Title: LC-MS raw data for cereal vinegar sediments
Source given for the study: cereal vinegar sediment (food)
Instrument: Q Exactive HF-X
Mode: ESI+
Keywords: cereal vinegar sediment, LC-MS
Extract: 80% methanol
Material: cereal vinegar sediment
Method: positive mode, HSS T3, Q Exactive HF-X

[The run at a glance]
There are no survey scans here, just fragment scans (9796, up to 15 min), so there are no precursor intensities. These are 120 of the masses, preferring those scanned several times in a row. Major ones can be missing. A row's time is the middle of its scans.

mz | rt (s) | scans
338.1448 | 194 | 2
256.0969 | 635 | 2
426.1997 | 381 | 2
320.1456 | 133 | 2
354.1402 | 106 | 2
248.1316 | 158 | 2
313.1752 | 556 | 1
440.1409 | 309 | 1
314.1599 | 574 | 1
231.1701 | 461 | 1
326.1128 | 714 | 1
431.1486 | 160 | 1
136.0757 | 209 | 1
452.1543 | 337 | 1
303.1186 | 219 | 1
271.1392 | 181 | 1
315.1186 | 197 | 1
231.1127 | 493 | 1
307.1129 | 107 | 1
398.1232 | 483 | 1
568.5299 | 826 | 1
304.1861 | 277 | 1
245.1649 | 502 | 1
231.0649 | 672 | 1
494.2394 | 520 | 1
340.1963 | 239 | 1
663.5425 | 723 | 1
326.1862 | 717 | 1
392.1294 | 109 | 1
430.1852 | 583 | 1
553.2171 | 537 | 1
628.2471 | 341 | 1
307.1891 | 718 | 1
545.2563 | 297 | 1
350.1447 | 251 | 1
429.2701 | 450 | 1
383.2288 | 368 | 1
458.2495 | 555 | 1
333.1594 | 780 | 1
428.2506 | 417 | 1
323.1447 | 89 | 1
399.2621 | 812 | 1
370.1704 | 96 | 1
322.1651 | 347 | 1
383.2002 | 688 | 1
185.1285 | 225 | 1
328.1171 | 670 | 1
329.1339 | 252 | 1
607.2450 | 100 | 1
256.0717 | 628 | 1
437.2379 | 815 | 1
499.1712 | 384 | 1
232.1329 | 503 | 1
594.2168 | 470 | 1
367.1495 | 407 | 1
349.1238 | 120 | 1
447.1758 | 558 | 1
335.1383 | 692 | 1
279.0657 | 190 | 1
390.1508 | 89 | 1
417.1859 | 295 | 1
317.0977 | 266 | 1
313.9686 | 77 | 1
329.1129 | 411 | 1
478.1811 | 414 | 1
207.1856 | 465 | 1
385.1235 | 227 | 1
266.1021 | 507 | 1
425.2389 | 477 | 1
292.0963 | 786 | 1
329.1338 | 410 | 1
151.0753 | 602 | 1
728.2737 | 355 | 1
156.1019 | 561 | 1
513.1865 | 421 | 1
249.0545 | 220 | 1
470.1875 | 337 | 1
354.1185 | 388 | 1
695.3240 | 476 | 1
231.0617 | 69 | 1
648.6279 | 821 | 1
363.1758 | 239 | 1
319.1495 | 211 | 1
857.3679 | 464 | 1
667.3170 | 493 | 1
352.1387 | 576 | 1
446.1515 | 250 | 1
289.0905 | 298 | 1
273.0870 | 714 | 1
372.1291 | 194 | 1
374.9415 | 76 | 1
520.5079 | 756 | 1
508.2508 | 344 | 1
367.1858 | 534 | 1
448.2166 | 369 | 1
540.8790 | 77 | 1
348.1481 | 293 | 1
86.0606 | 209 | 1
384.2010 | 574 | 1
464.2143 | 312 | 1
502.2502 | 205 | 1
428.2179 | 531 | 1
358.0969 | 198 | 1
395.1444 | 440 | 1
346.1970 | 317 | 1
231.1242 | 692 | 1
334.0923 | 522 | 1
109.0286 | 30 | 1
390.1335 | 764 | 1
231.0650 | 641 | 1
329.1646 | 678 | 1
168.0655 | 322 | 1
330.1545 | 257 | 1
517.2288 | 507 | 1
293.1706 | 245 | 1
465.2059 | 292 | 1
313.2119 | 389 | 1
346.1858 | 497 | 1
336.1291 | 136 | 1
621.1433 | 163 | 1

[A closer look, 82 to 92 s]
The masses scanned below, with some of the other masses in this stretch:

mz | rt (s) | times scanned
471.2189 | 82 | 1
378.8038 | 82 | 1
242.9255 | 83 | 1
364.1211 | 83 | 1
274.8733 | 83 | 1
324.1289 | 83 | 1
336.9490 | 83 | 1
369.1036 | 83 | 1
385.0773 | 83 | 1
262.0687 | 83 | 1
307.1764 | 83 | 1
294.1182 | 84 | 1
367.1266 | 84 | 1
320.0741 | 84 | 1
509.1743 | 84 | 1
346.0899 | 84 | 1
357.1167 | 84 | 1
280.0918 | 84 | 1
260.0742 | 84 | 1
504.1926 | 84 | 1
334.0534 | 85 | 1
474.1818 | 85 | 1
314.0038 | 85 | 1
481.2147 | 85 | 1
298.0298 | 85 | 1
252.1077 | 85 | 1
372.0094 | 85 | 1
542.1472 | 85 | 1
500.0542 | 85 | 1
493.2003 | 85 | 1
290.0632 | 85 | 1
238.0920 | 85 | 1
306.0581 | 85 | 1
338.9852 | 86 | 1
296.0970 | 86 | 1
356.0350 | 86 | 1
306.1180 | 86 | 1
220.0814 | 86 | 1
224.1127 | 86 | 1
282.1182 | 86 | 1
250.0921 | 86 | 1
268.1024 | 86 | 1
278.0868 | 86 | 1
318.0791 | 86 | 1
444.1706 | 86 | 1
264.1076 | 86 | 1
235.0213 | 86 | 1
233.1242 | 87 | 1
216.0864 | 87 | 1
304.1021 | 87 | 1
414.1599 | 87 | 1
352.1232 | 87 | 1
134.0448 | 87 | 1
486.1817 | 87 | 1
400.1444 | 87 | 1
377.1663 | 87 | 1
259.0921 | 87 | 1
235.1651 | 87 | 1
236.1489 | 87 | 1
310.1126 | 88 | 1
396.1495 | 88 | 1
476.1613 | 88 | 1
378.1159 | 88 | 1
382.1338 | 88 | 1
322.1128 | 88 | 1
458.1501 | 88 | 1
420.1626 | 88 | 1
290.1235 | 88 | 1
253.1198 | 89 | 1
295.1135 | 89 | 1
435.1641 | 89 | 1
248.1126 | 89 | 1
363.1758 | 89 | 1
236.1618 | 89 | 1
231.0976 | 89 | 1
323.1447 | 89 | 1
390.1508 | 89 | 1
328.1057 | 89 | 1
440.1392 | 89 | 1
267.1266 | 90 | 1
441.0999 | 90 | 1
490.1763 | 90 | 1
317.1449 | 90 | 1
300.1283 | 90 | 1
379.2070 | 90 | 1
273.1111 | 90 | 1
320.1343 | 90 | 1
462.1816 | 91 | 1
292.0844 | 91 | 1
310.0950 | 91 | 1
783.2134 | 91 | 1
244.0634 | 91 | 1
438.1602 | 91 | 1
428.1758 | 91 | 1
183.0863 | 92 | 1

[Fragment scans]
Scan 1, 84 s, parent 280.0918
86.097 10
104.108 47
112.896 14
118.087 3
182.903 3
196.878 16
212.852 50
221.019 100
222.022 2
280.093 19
Fragment formulas: 221.019 C5H11NaO6P+, 104.108 C5H14NO+. C8H20NO6P, seen as [M+Na]+; assigned to Glycero-3-phosphocholine, C[N+](C)(C)CCOP(=O)([O-])OCC(O)CO. (p = 0.92). Class: Glycerophospholipids.
Candidates for C8H20NO6P [M+Na]+, with the chance of each: 0.92 Glycero-3-phosphocholine, C[N+](C)(C)CCOP(=O)([O-])OCC(O)CO; 0.08 not listed

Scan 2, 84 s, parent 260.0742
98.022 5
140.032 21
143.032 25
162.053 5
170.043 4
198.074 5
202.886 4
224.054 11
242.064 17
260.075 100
Assigned product ions: 143.032 C4H8NaO4+, 140.032 C4H7NNaO3+. Ion C8H15NNaO7+, likely [M+Na]+ of C8H15NO7; structure open. (p = 1.00)

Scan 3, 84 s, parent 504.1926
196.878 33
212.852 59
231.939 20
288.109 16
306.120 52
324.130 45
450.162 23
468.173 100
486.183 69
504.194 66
Assigned ions: 486.183 C18H32NO14+, 468.173 C18H30NO13+, 306.120 C12H20NO8+. Ion C18H34NO15+, likely [M+H]+ of C18H33NO15; structure open. (p = 0.96)

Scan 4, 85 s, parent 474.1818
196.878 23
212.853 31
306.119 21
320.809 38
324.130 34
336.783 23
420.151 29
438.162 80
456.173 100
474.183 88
Ion C17H32NO14+, likely [M+H]+ of C17H31NO14; structure open. (p = 0.93)

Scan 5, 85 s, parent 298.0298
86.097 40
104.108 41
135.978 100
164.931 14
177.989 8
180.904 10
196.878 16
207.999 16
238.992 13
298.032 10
The ion is C8H14KNNaO7+. This ion alone may not settle the call. (p = 0.95)

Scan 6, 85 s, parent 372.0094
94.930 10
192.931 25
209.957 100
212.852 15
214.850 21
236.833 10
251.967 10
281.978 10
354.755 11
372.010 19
Likely inorganic or metal-containing ion. (p = 0.65)

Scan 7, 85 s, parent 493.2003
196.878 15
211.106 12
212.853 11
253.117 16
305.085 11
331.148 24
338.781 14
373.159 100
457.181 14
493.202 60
Formula candidates: C24H33N2O7S+ 0.42. Precursor loses 2 H2O to 457.181, C6H10O5 to 331.148.

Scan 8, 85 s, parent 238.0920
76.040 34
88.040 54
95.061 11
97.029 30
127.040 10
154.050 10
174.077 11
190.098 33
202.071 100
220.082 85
Elutes with scan 2, and the two masses fit one molecule, C8H15NO7, as [M+Na]+ there and [M+H]+ here. So this ion is probably C8H16NO7+.

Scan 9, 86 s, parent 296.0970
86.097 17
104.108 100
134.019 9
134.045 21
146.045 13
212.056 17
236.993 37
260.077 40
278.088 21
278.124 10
Assigned product ions: 278.088 C10H16NO8+, 260.077 C10H14NO7+, 212.056 C9H10NO5+, 134.045 C4H8NO4+, 104.108 C5H14NO+, 86.097 C5H12N+. Ion C10H18NO9+, likely [M+H]+ of C10H17NO9; structure open. (p = 0.99)

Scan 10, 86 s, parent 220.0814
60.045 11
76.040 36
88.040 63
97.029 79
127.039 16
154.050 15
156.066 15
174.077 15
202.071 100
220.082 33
Assigned ions: 202.071 C8H12NO5+, 154.050 C7H8NO3+, 127.039 C6H7O3+, 97.029 C5H5O2+, 88.040 C3H6NO2+, 76.040 C2H6NO2+. The ion is C8H14NO6+. (p = 1.00) Class: Carboxylic acids and derivatives.

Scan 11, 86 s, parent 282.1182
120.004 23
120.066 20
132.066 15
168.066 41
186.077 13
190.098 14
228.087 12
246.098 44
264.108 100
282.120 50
Assigned ions: 264.108 C10H18NO7+, 246.098 C10H16NO6+, 168.066 C8H10NO3+. Ion C10H20NO8+, likely [M+H]+ of C10H19NO8; structure open. (p = 1.00)

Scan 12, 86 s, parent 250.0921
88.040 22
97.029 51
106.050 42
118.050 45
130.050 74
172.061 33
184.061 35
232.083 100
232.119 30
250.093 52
Peaks explained: 232.083 C9H14NO6+, 130.050 C5H8NO3+, 118.050 C4H8NO3+, 97.029 C5H5O2+. The ion is C9H16NO7+. (p = 1.00).
Candidates for C9H17NO8 [M+H-H2O]+, with the chance of each: 0.06 N-(1-Deoxy-1-fructosyl)serine, O=C(O)C(CO)NCC1(O)OC(CO)C(O)C1O; 0.05 O=C(O)C(CO)NCC(=O)C(O)C(O)C(O)CO; 0.05 O=C(O)C(CO)NCC1(O)OCC(O)C(O)C1O; 0.03 O=CC(NC(CO)C(=O)O)C(O)C(O)C(O)CO (in silico); 0.81 not listed

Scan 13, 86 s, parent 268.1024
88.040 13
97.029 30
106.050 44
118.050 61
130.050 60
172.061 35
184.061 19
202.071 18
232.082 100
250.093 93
Ion C9H18NO8+, likely [M+H]+ of C9H17NO8; structure open. (p = 1.00).
Candidates for C9H17NO8 [M+H]+, with the chance of each: 0.11 N-(1-Deoxy-1-fructosyl)serine, O=C(O)C(CO)NCC1(O)OC(CO)C(O)C1O; 0.89 not listed

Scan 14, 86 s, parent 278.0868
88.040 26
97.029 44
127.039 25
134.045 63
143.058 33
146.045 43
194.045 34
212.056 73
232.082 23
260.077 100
Comes out with scan 9, and the two masses fit one molecule, C10H17NO9, as [M+H]+ there and [M+H-H2O]+ here. The ion is then C10H16NO8+.

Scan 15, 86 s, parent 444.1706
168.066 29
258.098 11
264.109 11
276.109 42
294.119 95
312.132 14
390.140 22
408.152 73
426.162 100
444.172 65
Fragment formulas: 426.162 C16H28NO12+, 294.119 C11H20NO8+. Ion C16H30NO13+, likely [M+H]+ of C16H29NO13; structure open. (p = 0.97) Class: Organooxygen compounds.

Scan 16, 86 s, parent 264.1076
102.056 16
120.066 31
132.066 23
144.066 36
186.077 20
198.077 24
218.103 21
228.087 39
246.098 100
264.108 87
Peaks explained: 246.098 C10H16NO6+, 228.087 C10H14NO5+. The ion is C10H18NO7+. (p = 1.00)

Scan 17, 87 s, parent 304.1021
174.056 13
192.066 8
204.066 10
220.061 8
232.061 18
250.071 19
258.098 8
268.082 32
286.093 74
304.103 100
Fragments: 286.093 C12H16NO7+, 268.082 C12H14NO6+, 250.071 C12H12NO5+, 232.061 C12H10NO4+, 204.066 C11H10NO3+, 174.056 C10H8NO2+. The ion is C12H18NO8+. (p = 1.00)

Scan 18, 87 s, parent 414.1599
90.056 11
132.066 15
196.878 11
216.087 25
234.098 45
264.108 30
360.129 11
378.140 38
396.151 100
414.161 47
Assigned ions: 396.151 C15H26NO11+, 378.140 C15H24NO10+, 264.108 C10H18NO7+, 234.098 C9H16NO6+, 216.087 C9H14NO5+, 132.066 C5H10NO3+. Ion C15H28NO12+, likely [M+H]+ of C15H27NO12; structure open. (p = 0.97)

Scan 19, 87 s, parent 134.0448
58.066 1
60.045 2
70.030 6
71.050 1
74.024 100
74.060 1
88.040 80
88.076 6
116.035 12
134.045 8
Assigned product ions: 88.040 C3H6NO2+, 74.024 C2H4NO2+. The ion is C4H8NO4+. (p = 1.00) Class: Carboxylic acids and derivatives.

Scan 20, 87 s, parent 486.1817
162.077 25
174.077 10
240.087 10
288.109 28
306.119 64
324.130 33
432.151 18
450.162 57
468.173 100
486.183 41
Comes out with scan 3, and the two masses fit one molecule, C18H33NO15, as [M+H]+ there and [M+H-H2O]+ here. So this ion is probably C18H32NO14+.

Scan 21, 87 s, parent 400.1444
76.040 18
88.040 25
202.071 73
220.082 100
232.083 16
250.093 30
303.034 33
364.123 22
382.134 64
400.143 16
Assigned ions: 220.082 C8H14NO6+, 202.071 C8H12NO5+. Ion C14H26NO12+, likely [M+H]+ of C14H25NO12; structure open. (p = 0.98)

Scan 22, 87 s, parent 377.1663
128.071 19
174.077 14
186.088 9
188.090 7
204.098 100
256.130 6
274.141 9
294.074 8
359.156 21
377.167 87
Ion C14H25N4O8+, likely [M+H]+ of C14H24N4O8; structure open. (p = 0.91)

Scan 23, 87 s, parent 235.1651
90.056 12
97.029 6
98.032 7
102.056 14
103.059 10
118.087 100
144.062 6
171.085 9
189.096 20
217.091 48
The ion is C10H23N2O4+. (p = 0.97)

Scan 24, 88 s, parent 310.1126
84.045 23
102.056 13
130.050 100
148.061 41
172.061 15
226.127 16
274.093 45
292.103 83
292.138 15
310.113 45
Assigned product ions: 292.103 C11H18NO8+, 130.050 C5H8NO3+. Ion C11H20NO9+, likely [M+H]+ of C11H19NO9; structure open. (p = 0.98)

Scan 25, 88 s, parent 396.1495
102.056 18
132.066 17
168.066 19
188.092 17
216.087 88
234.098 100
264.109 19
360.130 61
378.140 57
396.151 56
Comes out with scan 18, and together they fit one molecule, C15H27NO12, as [M+H]+ there and [M+H-H2O]+ here. So this ion is probably C15H26NO11+.

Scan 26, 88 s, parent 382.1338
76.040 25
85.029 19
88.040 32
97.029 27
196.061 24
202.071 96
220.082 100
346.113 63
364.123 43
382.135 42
Appears at about the same time as scan 21, and the two masses fit one molecule, C14H25NO12, as [M+H]+ there and [M+H-H2O]+ here. So this ion is probably C14H24NO11+.

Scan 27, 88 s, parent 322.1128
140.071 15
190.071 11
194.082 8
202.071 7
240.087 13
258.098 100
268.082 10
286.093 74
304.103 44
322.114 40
Assigned product ions: 304.103 C12H18NO8+, 286.093 C12H16NO7+, 258.098 C11H16NO6+. Ion C12H20NO9+, likely [M+H]+ of C12H19NO9; structure open. (p = 0.84)

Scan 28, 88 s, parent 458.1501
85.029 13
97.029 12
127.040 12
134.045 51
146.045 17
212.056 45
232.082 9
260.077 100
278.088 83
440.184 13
Fragment formulas: 278.088 C10H16NO8+, 260.077 C10H14NO7+, 212.056 C9H10NO5+, 146.045 C5H8NO4+, 134.045 C4H8NO4+, 85.029 C4H5O2+. Ion C16H28NO14+, likely [M+H]+ of C16H27NO14; structure open. (p = 1.00)

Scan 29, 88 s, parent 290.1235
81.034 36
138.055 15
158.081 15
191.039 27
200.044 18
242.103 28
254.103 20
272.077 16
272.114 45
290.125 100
Peaks explained: 272.114 C12H18NO6+, 242.103 C11H16NO5+, 81.034 C5H5O+. The ion is best explained as C12H20NO7+.

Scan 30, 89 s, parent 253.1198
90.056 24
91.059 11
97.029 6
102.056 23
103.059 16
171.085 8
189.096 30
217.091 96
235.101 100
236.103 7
Small ions: 102.056 C4H8NO2+, 97.029 C5H5O2+, 90.056 C3H8NO2+.

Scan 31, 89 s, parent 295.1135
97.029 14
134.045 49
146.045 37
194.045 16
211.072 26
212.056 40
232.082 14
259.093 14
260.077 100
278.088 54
Fragments: 278.088 C10H16NO8+, 260.077 C10H14NO7+. Ion C10H19N2O8+, likely [M+H]+ of C10H18N2O8; structure open. (p = 0.97). Class: Carboxylic acids and derivatives.
Candidates for C10H18N2O8 [M+H]+, with the chance of each: 0.11 Fructose-asparagine, NC(=O)CC(NCC(=O)C(O)C(O)C(O)CO)C(=O)O; 0.89 not listed

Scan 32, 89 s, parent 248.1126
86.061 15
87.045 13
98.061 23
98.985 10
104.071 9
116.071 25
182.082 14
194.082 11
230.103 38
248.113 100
Fragments: 230.103 C10H16NO5+, 182.082 C9H12NO3+, 116.071 C5H10NO2+, 98.061 C5H8NO+, 87.045 C4H7O2+, 86.061 C4H8NO+. The ion is C10H18NO6+. (p = 1.00) Class: Carboxylic acids and derivatives.

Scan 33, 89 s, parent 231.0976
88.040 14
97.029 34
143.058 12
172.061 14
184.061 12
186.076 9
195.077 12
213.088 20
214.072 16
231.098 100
Assigned product ions: 214.072 C9H12NO5+, 213.088 C9H13N2O4+, 184.061 C8H10NO4+, 172.061 C7H10NO4+, 97.029 C5H5O2+, 88.040 C3H6NO2+. The ion is C9H15N2O5+. (p = 0.99)

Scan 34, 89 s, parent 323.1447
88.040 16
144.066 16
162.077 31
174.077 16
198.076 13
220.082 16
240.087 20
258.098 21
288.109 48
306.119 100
Fragment formulas: 306.119 C12H20NO8+, 288.109 C12H18NO7+. The ion is C12H23N2O8+. (p = 1.00)

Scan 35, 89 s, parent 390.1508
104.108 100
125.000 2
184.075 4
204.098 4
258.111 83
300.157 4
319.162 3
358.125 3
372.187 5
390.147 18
Level 4: C15H23N3O9 | [M+H]+.

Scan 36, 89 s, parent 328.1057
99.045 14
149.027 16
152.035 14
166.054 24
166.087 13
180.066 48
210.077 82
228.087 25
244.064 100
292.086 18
Fragments: 292.086 C11H18NO6S+, 244.064 C10H14NO4S+, 228.087 C10H14NO5+, 210.077 C10H12NO4+, 180.066 C9H10NO3+, 166.054 C5H12NO3S+. Ion C11H22NO8S+, likely [M+H]+ of C11H21NO8S; structure open. (p = 0.92). Class: Carboxylic acids and derivatives.
Candidates for C11H21NO8S [M+H]+, with the chance of each: 0.13 CS(=O)CCC(NCC(=O)C(O)C(O)C(O)CO)C(=O)O (in silico); 0.87 not listed

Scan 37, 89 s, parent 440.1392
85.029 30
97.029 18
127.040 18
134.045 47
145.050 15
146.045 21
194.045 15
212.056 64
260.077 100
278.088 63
Appears at about the same time as scan 28, and together they fit one molecule, C16H27NO14, as [M+H]+ there and [M+H-H2O]+ here. That would make the ion C16H26NO13+.

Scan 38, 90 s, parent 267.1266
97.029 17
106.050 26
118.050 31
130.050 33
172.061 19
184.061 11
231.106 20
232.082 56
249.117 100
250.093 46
Precursor loses H2O to 249.117, 2 H2O to 231.106.

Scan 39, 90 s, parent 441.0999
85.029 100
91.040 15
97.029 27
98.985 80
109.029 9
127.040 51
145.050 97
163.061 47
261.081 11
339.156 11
Peaks explained: 145.050 C6H9O4+, 85.029 C4H5O2+. Ion C12H26O15P+, likely [M+H]+ of C12H25O15P; structure open. (p = 0.84)

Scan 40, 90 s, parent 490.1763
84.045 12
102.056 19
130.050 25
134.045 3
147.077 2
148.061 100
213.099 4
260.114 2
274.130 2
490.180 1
Reads as magnesium adduct ion (MgC17H30N4O11+). (p = 0.56)

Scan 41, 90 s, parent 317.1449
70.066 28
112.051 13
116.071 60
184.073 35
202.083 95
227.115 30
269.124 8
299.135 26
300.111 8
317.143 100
Precursor loses H2O to 299.135. Small ions: 116.071 C5H10NO2+, 112.051 C4H6N3O+, 70.066 C4H8N+.

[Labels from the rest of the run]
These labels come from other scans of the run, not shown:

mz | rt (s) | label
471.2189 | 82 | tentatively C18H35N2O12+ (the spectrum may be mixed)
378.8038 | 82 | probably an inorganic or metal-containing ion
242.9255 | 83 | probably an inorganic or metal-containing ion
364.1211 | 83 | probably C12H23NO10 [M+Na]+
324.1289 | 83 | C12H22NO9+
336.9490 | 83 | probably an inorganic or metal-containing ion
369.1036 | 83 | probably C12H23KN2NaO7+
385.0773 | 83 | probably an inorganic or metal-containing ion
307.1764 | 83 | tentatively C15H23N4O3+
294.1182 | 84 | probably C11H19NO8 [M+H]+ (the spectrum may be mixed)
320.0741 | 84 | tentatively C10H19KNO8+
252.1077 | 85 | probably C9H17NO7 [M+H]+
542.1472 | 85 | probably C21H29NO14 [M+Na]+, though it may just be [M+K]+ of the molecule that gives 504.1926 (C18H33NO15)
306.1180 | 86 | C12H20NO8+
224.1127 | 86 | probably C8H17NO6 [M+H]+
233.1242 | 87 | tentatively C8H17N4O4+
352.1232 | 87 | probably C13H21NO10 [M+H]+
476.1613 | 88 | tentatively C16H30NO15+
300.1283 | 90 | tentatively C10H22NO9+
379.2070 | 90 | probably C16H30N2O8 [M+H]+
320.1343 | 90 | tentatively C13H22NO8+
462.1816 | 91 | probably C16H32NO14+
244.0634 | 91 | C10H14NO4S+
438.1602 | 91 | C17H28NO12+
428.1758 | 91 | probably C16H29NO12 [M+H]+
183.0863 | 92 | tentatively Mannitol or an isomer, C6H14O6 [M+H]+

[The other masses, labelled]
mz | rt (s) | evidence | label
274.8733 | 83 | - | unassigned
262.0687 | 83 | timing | probably [M+K]+ of the molecule that gives 224.1127 (C8H17NO6)
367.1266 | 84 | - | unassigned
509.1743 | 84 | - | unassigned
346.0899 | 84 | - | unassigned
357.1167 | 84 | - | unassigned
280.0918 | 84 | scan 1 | Glycero-3-phosphocholine, C8H20NO6P [M+Na]+
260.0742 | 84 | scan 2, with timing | probably [M+Na]+ of the molecule that gives 238.0920 (C8H15NO7)
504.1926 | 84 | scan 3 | probably C18H33NO15 [M+H]+
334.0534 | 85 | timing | probably [M+K]+ of the molecule that gives 296.0970 (C10H17NO9)
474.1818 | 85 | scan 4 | probably C17H31NO14 [M+H]+
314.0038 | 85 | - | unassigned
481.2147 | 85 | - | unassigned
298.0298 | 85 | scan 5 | probably C8H14KNNaO7+
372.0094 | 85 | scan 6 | probably an inorganic or metal-containing ion
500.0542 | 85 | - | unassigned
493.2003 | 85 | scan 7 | unassigned
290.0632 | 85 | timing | probably [M+K]+ of the molecule that gives 252.1077 (C9H17NO7)
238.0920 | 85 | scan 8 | probably C8H15NO7 [M+H]+
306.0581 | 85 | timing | probably [M+K]+ of the molecule that gives 268.1024 (C9H17NO8)
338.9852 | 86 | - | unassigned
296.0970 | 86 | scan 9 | probably C10H17NO9 [M+H]+
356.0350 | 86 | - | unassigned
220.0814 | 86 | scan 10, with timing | probably [M+H-H2O]+ of the molecule that gives 238.0920 (C8H15NO7)
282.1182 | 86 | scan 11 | probably C10H19NO8 [M+H]+
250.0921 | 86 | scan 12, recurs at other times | C9H16NO7+ (perhaps background, or a peak's tail)
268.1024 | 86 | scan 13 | probably C9H17NO8 [M+H]+
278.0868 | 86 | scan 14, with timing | probably [M+H-NH3]+ of the molecule that gives 295.1135 (C10H18N2O8)
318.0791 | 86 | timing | probably [M+Na]+ of the molecule that gives 296.0970 (C10H17NO9)
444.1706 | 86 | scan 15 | probably C16H29NO13 [M+H]+
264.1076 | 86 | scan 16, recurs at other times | C10H18NO7+ (perhaps background, or a peak's tail)
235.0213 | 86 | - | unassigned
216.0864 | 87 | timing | probably [M+H-2H2O]+ of the molecule that gives 252.1077 (C9H17NO7)
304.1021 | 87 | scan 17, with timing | probably [M+H-H2O]+ of the molecule that gives 322.1128 (C12H19NO9)
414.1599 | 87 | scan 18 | probably C15H27NO12 [M+H]+
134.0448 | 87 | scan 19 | C4H8NO4+
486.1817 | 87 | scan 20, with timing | probably [M+H-H2O]+ of the molecule that gives 504.1926 (C18H33NO15)
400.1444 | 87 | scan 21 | probably C14H25NO12 [M+H]+
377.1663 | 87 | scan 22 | probably C14H24N4O8 [M+H]+
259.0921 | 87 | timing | probably [M+H-2H2O]+ of the molecule that gives 295.1135 (C10H18N2O8)
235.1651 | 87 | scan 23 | C10H23N2O4+
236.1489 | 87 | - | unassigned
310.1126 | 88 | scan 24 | probably C11H19NO9 [M+H]+
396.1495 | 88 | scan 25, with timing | probably [M+H-H2O]+ of the molecule that gives 414.1599 (C15H27NO12)
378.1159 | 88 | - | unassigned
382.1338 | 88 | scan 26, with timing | probably [M+H-H2O]+ of the molecule that gives 400.1444 (C14H25NO12)
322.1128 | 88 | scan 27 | probably C12H19NO9 [M+H]+
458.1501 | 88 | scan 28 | probably C16H27NO14 [M+H]+
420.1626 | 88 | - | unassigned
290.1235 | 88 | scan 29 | C12H20NO7+
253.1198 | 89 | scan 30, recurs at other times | unassigned (perhaps background, or a peak's tail)
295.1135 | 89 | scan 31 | probably C10H18N2O8 [M+H]+
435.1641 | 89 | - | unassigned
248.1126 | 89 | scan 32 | C10H18NO6+
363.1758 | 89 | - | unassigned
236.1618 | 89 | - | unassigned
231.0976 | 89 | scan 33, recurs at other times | C9H15N2O5+ (perhaps background, or a peak's tail)
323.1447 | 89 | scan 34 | C12H23N2O8+
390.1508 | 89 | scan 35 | probably C15H23N3O9 [M+H]+
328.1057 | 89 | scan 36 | probably C11H21NO8S [M+H]+
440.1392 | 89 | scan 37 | probably C16H26NO13+
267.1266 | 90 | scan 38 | unassigned
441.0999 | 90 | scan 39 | probably C12H25O15P [M+H]+
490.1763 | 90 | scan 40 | probably a magnesium adduct ion
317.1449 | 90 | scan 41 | unassigned
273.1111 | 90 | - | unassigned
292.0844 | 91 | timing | probably [M+H-2H2O]+ of the molecule that gives 328.1057 (C11H21NO8S)
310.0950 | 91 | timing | probably [M+H-H2O]+ of the molecule that gives 328.1057 (C11H21NO8S)
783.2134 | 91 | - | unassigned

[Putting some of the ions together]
- At 84 s, 2 masses probably come from one molecule, C18H33NO15: 504.1926 [M+H]+ and 486.1817 [M+H-H2O]+.
- At 85 s, 3 masses probably come from one molecule, C9H17NO7: 252.1077 [M+H]+, 290.0632 [M+K]+ and 216.0864 [M+H-2H2O]+.
- At 85 s, 3 masses probably come from one molecule, C8H15NO7: 238.0920 [M+H]+, 260.0742 [M+Na]+ and 220.0814 [M+H-H2O]+.
- At 86 s, 3 masses probably come from one molecule, C10H17NO9: 296.0970 [M+H]+, 318.0791 [M+Na]+ and 334.0534 [M+K]+.
- At 86 s, 2 masses probably come from one molecule, C8H17NO6: 224.1127 [M+H]+ and 262.0687 [M+K]+.
- At 86 s, 2 masses probably come from one molecule, C9H17NO8: 268.1024 [M+H]+ and 306.0581 [M+K]+.
- At 87 s, 2 masses probably come from one molecule, C15H27NO12: 414.1599 [M+H]+ and 396.1495 [M+H-H2O]+.
- At 87 s, 2 masses probably come from one molecule, C14H25NO12: 400.1444 [M+H]+ and 382.1338 [M+H-H2O]+.
- At 88 s, 2 masses probably come from one molecule, C12H19NO9: 322.1128 [M+H]+ and 304.1021 [M+H-H2O]+.
- At 89 s, 3 masses probably come from one molecule, C10H18N2O8: 295.1135 [M+H]+, 259.0921 [M+H-2H2O]+ and 278.0868 [M+H-NH3]+.
- At 89 s, 3 masses probably come from one molecule, C11H21NO8S: 328.1057 [M+H]+, 310.0950 [M+H-H2O]+ and 292.0844 [M+H-2H2O]+.